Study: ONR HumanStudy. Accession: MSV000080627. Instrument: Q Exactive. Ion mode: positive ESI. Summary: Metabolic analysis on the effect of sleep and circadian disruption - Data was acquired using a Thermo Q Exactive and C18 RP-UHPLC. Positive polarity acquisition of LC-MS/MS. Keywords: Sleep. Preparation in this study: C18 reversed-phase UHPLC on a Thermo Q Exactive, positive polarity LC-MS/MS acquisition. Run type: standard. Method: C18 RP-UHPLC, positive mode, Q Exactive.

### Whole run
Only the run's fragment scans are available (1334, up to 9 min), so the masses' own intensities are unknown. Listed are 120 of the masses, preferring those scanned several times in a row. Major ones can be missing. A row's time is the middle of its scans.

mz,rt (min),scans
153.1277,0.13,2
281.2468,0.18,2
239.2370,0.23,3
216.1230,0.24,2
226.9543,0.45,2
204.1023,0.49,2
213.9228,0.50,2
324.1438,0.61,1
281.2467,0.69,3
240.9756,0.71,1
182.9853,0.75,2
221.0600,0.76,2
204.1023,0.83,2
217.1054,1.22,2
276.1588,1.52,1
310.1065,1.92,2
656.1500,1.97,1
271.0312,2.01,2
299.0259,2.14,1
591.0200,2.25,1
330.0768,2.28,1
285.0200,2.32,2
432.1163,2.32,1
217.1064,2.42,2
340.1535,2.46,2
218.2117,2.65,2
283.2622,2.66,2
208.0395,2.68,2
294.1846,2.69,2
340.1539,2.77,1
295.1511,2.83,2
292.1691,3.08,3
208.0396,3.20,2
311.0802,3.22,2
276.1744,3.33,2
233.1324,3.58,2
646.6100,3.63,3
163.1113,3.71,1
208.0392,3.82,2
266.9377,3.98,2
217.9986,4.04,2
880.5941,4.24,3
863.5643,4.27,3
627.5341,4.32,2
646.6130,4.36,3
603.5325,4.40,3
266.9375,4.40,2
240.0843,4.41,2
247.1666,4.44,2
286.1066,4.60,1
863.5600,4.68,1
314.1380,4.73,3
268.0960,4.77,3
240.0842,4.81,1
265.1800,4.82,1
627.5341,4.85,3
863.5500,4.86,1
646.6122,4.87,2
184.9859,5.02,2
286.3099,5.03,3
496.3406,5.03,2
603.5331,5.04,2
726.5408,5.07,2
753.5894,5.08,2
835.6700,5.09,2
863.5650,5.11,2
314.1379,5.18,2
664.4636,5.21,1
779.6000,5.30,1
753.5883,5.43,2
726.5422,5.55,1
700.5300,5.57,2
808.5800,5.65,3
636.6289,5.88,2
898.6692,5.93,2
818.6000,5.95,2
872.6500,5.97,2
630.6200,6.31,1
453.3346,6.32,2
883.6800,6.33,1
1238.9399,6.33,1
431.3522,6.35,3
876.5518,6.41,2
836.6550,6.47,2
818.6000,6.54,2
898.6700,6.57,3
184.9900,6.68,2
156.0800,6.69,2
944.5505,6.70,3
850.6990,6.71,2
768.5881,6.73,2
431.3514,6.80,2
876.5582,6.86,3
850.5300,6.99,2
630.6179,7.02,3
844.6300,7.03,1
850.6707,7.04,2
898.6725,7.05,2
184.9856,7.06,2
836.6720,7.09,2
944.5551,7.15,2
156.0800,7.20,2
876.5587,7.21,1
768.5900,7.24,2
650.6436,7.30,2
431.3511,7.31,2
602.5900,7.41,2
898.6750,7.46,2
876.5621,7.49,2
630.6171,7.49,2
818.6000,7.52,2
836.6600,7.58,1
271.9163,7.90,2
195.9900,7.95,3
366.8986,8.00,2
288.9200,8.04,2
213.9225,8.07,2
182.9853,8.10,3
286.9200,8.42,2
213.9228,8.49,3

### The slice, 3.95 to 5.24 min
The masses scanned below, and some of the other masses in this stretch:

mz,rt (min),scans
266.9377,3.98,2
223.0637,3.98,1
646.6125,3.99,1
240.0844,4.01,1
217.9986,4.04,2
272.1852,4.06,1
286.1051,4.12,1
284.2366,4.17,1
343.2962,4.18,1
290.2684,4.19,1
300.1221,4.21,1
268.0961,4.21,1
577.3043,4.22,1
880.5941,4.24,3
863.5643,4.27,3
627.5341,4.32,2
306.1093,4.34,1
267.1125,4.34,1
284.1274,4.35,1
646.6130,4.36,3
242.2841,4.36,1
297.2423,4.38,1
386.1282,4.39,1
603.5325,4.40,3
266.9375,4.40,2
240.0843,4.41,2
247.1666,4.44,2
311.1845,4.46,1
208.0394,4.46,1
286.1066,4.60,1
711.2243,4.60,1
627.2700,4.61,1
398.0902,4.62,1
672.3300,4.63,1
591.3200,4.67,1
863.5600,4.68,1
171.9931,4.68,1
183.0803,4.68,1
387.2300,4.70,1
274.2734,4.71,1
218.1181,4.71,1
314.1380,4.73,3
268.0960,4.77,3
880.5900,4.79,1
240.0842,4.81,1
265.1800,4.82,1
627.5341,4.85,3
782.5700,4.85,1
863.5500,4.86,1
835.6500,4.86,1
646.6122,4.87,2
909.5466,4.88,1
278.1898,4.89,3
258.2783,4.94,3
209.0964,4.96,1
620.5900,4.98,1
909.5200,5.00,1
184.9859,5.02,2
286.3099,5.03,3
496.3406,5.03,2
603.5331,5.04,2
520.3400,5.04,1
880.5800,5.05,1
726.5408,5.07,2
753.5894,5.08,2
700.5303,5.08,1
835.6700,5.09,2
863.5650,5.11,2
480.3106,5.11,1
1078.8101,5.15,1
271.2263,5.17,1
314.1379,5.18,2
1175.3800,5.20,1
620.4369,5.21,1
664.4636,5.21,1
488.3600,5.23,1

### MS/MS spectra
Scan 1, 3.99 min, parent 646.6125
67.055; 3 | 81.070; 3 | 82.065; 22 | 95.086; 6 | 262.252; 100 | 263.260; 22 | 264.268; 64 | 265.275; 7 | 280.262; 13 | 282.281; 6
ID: Level 3: Cer 42:3;O2 | C42H79NO3 | [M+H]+.
Peak assignments:
- 282.281 = C18H36NO+
- 280.262 = C18H34NO+
- 264.268 = C18H34N+
- 262.252 = C18H32N+
- 95.086 = C7H11+
- 82.065 = C5H8N+

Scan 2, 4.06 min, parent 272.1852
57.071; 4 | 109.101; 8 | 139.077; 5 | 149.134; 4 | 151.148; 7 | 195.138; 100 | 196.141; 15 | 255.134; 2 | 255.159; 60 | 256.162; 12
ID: C14H26NO4+; most likely C14H22O4 as [M+NH4]+. No structure assigned.
Peak assignments:
- 255.159 = C14H23O4+ loss of NH3
- 195.138 = C12H19O2+ loss of C2H7NO2
- 151.148 = C11H19+
- 109.101 = C8H13+
- 57.071 = C4H9+
Chance of each structure for C14H22O4 [M+NH4]+:
- CCC1(C(C)C)OC(=O)C(=C(C)OC(C)=O)C1C 0.17
- CC(C)(C)CC(C)(C)C1=CC(=O)OC1CC(=O)O 0.06
- CCC1(CC)OC(=O)C(=C(C)OC(C)=O)C1(C)C 0.05
- not listed 0.72

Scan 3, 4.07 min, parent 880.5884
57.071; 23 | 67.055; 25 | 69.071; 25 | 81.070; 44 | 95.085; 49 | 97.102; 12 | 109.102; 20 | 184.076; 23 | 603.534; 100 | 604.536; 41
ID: Composition C45H87NO13P+; not identified further.
Peak assignments:
- 603.534 = C39H71O4+
- 184.076 = C12H10NO+
- 109.102 = C8H13+
- 97.102 = C7H13+
- 95.085 = C7H11+
- 81.070 = C6H9+
- 69.071 = C5H9+
- 67.055 = C5H7+
- 57.071 = C4H9+

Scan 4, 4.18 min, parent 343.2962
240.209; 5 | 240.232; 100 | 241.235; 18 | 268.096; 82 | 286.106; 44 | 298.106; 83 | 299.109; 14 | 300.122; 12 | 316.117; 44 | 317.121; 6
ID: Composition C19H39N2O3+; not identified further. This scan alone may not settle the call. Some main peaks are unassigned, so the spectrum may be mixed.

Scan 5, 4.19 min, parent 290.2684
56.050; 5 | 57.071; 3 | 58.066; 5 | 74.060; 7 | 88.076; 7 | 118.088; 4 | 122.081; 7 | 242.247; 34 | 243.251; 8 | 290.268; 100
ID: C16H36NO3+; most likely C16H35NO3 as [M+H]+. No structure assigned. Class: Organonitrogen compounds.
Peak assignments:
- 290.268 = precursor
- 242.247 = C15H32NO+ loss of CH4O2
- 122.081 = C4H12NO3+
- 118.088 = C5H12NO2+
- 88.076 = C4H10NO+
- 74.060 = C3H8NO+
- 58.066 = C3H8N+
- 57.071 = C4H9+
- 56.050 = C3H6N+
Chance of each structure for C16H35NO3 [M+H]+:
- N,N-bis(2-hydroxyethyl)dodecan-1-amine oxide, CCCCCCCCCCCC[N+]([O-])(CCO)CCO 0.49
- not listed 0.51

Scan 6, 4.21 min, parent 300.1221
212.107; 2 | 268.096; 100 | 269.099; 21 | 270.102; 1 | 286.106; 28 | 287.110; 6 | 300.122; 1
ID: C17H18NO4+; most likely C17H17NO4 as [M+H]+. No structure assigned.
Peak assignments:
- 300.122 = precursor
- 286.106 = C16H16NO4+ loss of CH2
- 268.096 = C16H14NO3+ loss of CH4O
Chance of each structure for C17H17NO4 [M+H]+:
- COC(=O)c1cc2cc3c4c(c2oc1=O)CCCN4CCC3 (in silico) 0.20
- not listed 0.80

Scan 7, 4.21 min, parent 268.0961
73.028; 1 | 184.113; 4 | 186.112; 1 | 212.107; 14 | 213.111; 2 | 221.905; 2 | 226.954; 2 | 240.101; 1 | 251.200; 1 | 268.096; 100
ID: Composition C16H14NO3+; not identified further. Class: Coumarins and derivatives.
Peak assignments:
- 268.096 = precursor
- 240.101 = C15H14NO2+ loss of CO
- 212.107 = C14H14NO+ loss of C2O2
- 184.113 = C13H14N+ loss of C3O3
- 73.028 = C3H5O2+

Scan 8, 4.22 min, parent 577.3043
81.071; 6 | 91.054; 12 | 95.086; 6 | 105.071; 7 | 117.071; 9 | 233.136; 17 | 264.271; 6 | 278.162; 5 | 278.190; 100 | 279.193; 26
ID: Fragments with one fitting formula: 95.086 C7H11+, 81.071 C6H9+. No formula scored well. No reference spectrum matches.

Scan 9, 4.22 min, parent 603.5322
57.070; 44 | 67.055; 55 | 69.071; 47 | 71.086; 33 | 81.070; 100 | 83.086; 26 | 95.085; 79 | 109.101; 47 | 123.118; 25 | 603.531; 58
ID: C39H71O4+; most likely C39H72O5 as [M+H-H2O]+. No structure assigned. Class: Glycerolipids.
Peak assignments:
- 603.531 = precursor
- 123.118 = C9H15+
- 109.101 = C8H13+
- 95.085 = C7H11+
- 83.086 = C6H11+
- 81.070 = C6H9+
- 71.086 = C5H11+
- 69.071 = C5H9+
- 67.055 = C5H7+
- 57.070 = C4H9+

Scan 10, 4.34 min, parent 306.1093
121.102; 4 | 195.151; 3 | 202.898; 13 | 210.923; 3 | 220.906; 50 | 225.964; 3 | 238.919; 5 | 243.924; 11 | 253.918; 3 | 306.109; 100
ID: Fragments with one fitting formula: 121.102 C9H13+. No formula scored well. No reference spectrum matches.

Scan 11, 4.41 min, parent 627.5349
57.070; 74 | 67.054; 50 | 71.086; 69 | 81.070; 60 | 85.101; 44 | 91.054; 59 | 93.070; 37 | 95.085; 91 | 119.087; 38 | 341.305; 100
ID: Ion formula probably C41H71O4+.
Peak assignments:
- 341.305 = C21H41O3+
- 119.087 = C9H11+
- 95.085 = C7H11+
- 93.070 = C7H9+
- 91.054 = C7H7+
- 85.101 = C6H13+
- 81.070 = C6H9+
- 71.086 = C5H11+
- 67.054 = C5H7+
- 57.070 = C4H9+

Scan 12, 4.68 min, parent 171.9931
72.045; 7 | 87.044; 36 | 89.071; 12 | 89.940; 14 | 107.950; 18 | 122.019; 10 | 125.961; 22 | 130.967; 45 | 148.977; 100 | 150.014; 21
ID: Likely inorganic or metal-containing ion.

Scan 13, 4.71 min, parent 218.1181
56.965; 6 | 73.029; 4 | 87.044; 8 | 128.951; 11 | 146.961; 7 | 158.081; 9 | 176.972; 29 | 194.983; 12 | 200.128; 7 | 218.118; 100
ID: Fragments with one fitting formula: 87.044 C4H7O2+, 73.029 C3H5O2+. No formula scored well. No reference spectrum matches.

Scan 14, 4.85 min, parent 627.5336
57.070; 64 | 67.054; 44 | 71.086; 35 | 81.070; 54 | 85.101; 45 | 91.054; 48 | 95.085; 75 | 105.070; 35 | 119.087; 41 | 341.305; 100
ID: Ion formula probably C41H71O4+.
Peak assignments:
- 341.305 = C21H41O3+
- 119.087 = C9H11+
- 105.070 = C8H9+
- 95.085 = C7H11+
- 91.054 = C7H7+
- 85.101 = C6H13+
- 81.070 = C6H9+
- 71.086 = C5H11+
- 67.054 = C5H7+
- 57.070 = C4H9+

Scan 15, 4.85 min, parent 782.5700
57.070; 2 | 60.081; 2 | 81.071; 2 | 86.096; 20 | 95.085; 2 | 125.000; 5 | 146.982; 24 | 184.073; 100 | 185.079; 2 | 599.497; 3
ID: Composition C42H82NNaO8P+; not identified further. Class: Glycerophospholipids.
Peak assignments:
- 146.982 = C2H5NaO4P+
- 86.096 = C5H12N+

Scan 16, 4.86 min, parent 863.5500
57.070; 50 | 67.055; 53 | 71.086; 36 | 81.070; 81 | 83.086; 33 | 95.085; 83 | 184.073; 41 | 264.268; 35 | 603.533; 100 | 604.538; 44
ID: Fragments with one fitting formula: 83.086 C6H11+, 81.070 C6H9+, 71.086 C5H11+, 67.055 C5H7+, 57.070 C4H9+. No formula scored well. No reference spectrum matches.

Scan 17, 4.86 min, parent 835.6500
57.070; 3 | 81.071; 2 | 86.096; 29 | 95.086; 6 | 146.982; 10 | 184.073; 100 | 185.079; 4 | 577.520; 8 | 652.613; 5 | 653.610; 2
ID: Fragments with one fitting formula: 95.086 C7H11+, 86.096 C5H12N+. No formula scored well. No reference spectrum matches.

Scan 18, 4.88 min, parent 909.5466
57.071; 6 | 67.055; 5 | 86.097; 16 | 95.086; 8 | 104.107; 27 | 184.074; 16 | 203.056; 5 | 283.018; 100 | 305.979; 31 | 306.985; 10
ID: Fragments with one fitting formula: 104.107 C5H14NO+, 95.086 C7H11+, 86.097 C5H12N+, 57.071 C4H9+. No formula scored well. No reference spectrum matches.

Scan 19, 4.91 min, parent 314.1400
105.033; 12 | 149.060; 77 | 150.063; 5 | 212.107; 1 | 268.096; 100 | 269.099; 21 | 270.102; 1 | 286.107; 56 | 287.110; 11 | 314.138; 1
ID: Composition C18H20NO4+; not identified further.
Peak assignments:
- 314.138 = precursor
- 286.107 = C16H16NO4+ loss of C2H4
- 268.096 = C16H14NO3+ loss of C2H6O
- 149.060 = C9H9O2+
- 105.033 = C7H5O+

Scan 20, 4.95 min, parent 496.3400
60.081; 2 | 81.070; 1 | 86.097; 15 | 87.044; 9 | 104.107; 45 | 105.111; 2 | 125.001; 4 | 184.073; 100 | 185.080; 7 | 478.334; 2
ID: Level 3: LPC 16:0 | C24H50NO7P | [M+H]+. The spectrum gives chain length, not branching or attachment site.
Peak assignments:
- 184.073 = C5H15NO4P+
- 125.001 = C2H6O4P+
- 104.107 = C5H14NO+
- 87.044 = C4H7O2+
- 86.097 = C5H12N+

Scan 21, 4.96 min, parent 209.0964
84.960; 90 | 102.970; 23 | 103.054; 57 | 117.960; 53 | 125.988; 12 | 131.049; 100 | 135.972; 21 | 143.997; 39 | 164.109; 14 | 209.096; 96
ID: C15H13O+; most likely C15H12O as [M+H]+. No structure assigned.

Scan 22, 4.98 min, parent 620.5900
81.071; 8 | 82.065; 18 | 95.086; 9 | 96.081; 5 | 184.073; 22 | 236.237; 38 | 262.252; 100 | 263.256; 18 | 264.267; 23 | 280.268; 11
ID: Fragments with one fitting formula: 96.081 C6H10N+, 95.086 C7H11+, 82.065 C5H8N+, 81.071 C6H9+. No formula scored well. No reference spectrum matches.

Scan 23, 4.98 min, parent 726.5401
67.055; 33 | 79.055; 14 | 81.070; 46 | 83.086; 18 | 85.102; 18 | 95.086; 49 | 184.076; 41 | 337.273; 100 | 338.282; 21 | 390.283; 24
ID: Composition C41H77NO7P+; not identified further. Class: Glycerophospholipids.
Peak assignments:
- 337.273 = C21H37O3+
- 184.076 = C12H10NO+
- 95.086 = C7H11+
- 85.102 = C6H13+
- 83.086 = C6H11+
- 81.070 = C6H9+
- 79.055 = C6H7+
- 67.055 = C5H7+

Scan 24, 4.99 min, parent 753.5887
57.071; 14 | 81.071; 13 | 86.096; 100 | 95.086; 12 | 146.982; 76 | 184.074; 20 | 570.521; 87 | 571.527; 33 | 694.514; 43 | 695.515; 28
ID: [M+Na]+ of SM 36:1;O2, C41H83N2O6P.
Peak assignments:
- 695.515 = C37H73N2NaO6P+ loss of C4H10
- 694.514 = C38H74NNaO6P+ loss of C3H9N
- 146.982 = C2H5NaO4P+
- 95.086 = C7H11+
- 86.096 = C5H12N+
- 81.071 = C6H9+
- 57.071 = C4H9+

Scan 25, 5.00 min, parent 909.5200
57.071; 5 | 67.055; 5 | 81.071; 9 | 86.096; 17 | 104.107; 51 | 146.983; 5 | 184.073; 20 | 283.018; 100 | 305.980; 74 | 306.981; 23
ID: Fragments with one fitting formula: 104.107 C5H14NO+, 86.096 C5H12N+, 81.071 C6H9+, 67.055 C5H7+, 57.071 C4H9+. No formula scored well. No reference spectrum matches.

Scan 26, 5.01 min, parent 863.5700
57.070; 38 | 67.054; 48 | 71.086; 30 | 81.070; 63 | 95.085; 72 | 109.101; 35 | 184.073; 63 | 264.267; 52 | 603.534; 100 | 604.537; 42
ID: Fragments with one fitting formula: 81.070 C6H9+, 71.086 C5H11+, 67.054 C5H7+, 57.070 C4H9+. No formula scored well. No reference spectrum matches.

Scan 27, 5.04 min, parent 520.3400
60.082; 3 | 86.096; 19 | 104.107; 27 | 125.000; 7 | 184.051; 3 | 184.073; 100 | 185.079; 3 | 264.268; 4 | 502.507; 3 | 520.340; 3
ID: lysophosphatidylcholine; LPC 18:2; C26H50NO7P; [M+H]+.
Peak assignments:
- 520.340 = precursor
- 184.073 = C5H15NO4P+
- 125.000 = C2H6O4P+
- 104.107 = C5H14NO+
- 86.096 = C5H12N+

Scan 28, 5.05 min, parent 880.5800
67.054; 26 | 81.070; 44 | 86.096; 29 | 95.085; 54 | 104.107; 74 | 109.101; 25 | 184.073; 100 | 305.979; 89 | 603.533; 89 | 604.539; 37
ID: Fragments with one fitting formula: 104.107 C5H14NO+, 86.096 C5H12N+, 67.054 C5H7+. No formula scored well. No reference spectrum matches.

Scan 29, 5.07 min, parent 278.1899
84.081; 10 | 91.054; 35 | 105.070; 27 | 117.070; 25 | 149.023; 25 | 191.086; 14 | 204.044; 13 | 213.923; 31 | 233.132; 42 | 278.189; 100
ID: Composition C20H24N+; not identified further.
Peak assignments:
- 278.189 = precursor
- 233.132 = C18H17+ loss of C2H7N
- 191.086 = C15H11+ loss of C5H13N
- 117.070 = C9H9+
- 105.070 = C8H9+
- 91.054 = C7H7+
- 84.081 = C5H10N+

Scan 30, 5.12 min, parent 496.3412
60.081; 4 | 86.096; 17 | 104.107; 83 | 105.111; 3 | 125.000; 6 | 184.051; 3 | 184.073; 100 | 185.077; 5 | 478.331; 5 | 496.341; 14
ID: Level 3: LPC 16:0 | C24H50NO7P | [M+H]+.
Peak assignments:
- 496.341 = precursor
- 478.331 = C24H49NO6P+ loss of H2O
- 184.073 = C5H15NO4P+
- 125.000 = C2H6O4P+
- 104.107 = C5H14NO+
- 86.096 = C5H12N+
- 60.081 = C3H10N+

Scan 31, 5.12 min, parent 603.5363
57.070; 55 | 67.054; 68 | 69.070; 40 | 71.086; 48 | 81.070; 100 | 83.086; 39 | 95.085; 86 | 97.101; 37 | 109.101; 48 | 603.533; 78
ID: Formula candidates: C39H71O4+, score 0.55. Top candidate: [M+H]+ of C39H70O4. Under C39H71O4+: fragment formulas: 109.101 C8H13+, 97.101 C7H13+, 95.085 C7H11+, 83.086 C6H11+, 81.070 C6H9+, 71.086 C5H11+, 69.070 C5H9+, 67.054 C5H7+, 57.070 C4H9+. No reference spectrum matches.

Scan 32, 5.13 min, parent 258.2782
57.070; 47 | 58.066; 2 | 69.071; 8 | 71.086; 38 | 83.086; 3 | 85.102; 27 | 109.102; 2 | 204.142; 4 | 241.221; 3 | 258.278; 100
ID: Composition C16H36NO+; not identified further.
Peak assignments:
- 258.278 = precursor
- 109.102 = C8H13+
- 85.102 = C6H13+
- 83.086 = C6H11+
- 71.086 = C5H11+
- 69.071 = C5H9+
- 58.066 = C3H8N+
- 57.070 = C4H9+

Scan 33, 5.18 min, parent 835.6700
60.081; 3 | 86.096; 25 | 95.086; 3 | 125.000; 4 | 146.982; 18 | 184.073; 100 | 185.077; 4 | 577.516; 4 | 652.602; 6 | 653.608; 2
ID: Ion formula probably C47H93N2NaO6P+. Class: Sphingolipids. This scan alone may not settle the call.
Peak assignments:
- 86.096 = C5H12N+

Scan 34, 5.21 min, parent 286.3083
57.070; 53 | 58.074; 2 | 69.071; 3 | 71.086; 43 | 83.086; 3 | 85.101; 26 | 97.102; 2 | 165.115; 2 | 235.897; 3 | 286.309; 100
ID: Composition C18H40NO+; not identified further.
Peak assignments:
- 286.309 = precursor
- 85.101 = C6H13+
- 83.086 = C6H11+
- 71.086 = C5H11+
- 69.071 = C5H9+
- 57.070 = C4H9+

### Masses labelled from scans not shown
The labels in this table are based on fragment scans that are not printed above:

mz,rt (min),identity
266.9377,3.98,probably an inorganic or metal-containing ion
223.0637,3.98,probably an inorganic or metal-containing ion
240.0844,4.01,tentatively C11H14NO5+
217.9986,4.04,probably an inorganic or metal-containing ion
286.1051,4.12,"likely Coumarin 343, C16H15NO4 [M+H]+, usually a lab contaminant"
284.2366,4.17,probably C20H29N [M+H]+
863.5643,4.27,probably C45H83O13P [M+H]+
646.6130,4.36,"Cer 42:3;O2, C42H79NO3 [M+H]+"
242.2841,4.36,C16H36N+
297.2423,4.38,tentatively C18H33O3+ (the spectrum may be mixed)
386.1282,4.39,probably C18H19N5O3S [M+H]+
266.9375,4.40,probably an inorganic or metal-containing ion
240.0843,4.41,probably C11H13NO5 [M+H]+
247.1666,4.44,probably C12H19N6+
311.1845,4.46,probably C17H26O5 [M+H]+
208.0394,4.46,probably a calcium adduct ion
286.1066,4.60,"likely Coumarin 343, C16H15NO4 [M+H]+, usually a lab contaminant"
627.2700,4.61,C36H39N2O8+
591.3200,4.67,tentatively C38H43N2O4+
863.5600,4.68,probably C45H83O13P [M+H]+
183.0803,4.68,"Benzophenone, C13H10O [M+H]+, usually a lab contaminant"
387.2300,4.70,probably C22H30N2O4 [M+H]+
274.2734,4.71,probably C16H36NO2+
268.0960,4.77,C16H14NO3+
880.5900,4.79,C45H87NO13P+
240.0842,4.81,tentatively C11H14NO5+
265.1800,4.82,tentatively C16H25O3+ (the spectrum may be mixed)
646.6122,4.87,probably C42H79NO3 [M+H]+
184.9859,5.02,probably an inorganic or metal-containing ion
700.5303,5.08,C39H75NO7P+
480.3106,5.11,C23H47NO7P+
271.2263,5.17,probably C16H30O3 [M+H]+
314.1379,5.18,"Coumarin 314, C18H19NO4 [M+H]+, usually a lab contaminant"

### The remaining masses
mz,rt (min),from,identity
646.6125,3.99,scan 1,"Cer 42:3;O2, C42H79NO3 [M+H]+"
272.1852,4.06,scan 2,probably C14H22O4 [M+NH4]+
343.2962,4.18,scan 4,probably C19H39N2O3+ (the spectrum may be mixed)
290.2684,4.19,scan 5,probably C16H35NO3 [M+H]+
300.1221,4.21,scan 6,probably C17H17NO4 [M+H]+
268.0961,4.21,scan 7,C16H14NO3+
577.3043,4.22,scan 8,unlabelled
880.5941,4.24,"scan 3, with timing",probably [M+NH4]+ of the molecule that gives 863.5643 (C45H83O13P)
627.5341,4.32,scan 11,tentatively C41H71O4+
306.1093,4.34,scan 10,unlabelled
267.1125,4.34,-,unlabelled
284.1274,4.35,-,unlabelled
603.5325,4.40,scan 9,probably C39H72O5 [M+H-H2O]+
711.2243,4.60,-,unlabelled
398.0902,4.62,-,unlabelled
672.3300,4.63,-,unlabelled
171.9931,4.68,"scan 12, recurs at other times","probably an inorganic or metal-containing ion (perhaps background, or a peak's tail)"
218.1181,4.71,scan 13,unlabelled
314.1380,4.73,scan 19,C18H20NO4+
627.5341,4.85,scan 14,tentatively C41H71O4+
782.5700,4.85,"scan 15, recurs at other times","C42H82NNaO8P+ (perhaps background, or a peak's tail)"
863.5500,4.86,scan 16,unlabelled
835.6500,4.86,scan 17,unlabelled
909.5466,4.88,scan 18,unlabelled
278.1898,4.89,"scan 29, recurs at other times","C20H24N+ (perhaps background, or a peak's tail)"
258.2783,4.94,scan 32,C16H36NO+
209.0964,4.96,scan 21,probably C15H12O [M+H]+
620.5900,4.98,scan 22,unlabelled
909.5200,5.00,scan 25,unlabelled
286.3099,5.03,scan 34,C18H40NO+
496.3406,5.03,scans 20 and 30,"LPC 16:0, C24H50NO7P [M+H]+"
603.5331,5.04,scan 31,unlabelled
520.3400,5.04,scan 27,"LPC 18:2, C26H50NO7P [M+H]+"
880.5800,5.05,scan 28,unlabelled
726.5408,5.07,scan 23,C41H77NO7P+
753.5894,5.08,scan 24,"SM 36:1;O2, C41H83N2O6P [M+Na]+"
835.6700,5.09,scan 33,tentatively C47H93N2NaO6P+
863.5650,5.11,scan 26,unlabelled
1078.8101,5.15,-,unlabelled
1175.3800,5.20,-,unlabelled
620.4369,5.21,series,"probably a PEG-type polymer or detergent, one of a series with steps of C2H4O"
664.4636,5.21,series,"probably a PEG-type polymer or detergent, one of a series with steps of C2H4O"
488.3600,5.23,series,"probably a PEG-type polymer or detergent, one of a series with steps of C2H4O"

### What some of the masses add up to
- At 4.27 min, 2 masses probably come from one molecule, C45H83O13P: 863.5643 [M+H]+ and 880.5941 [M+NH4]+.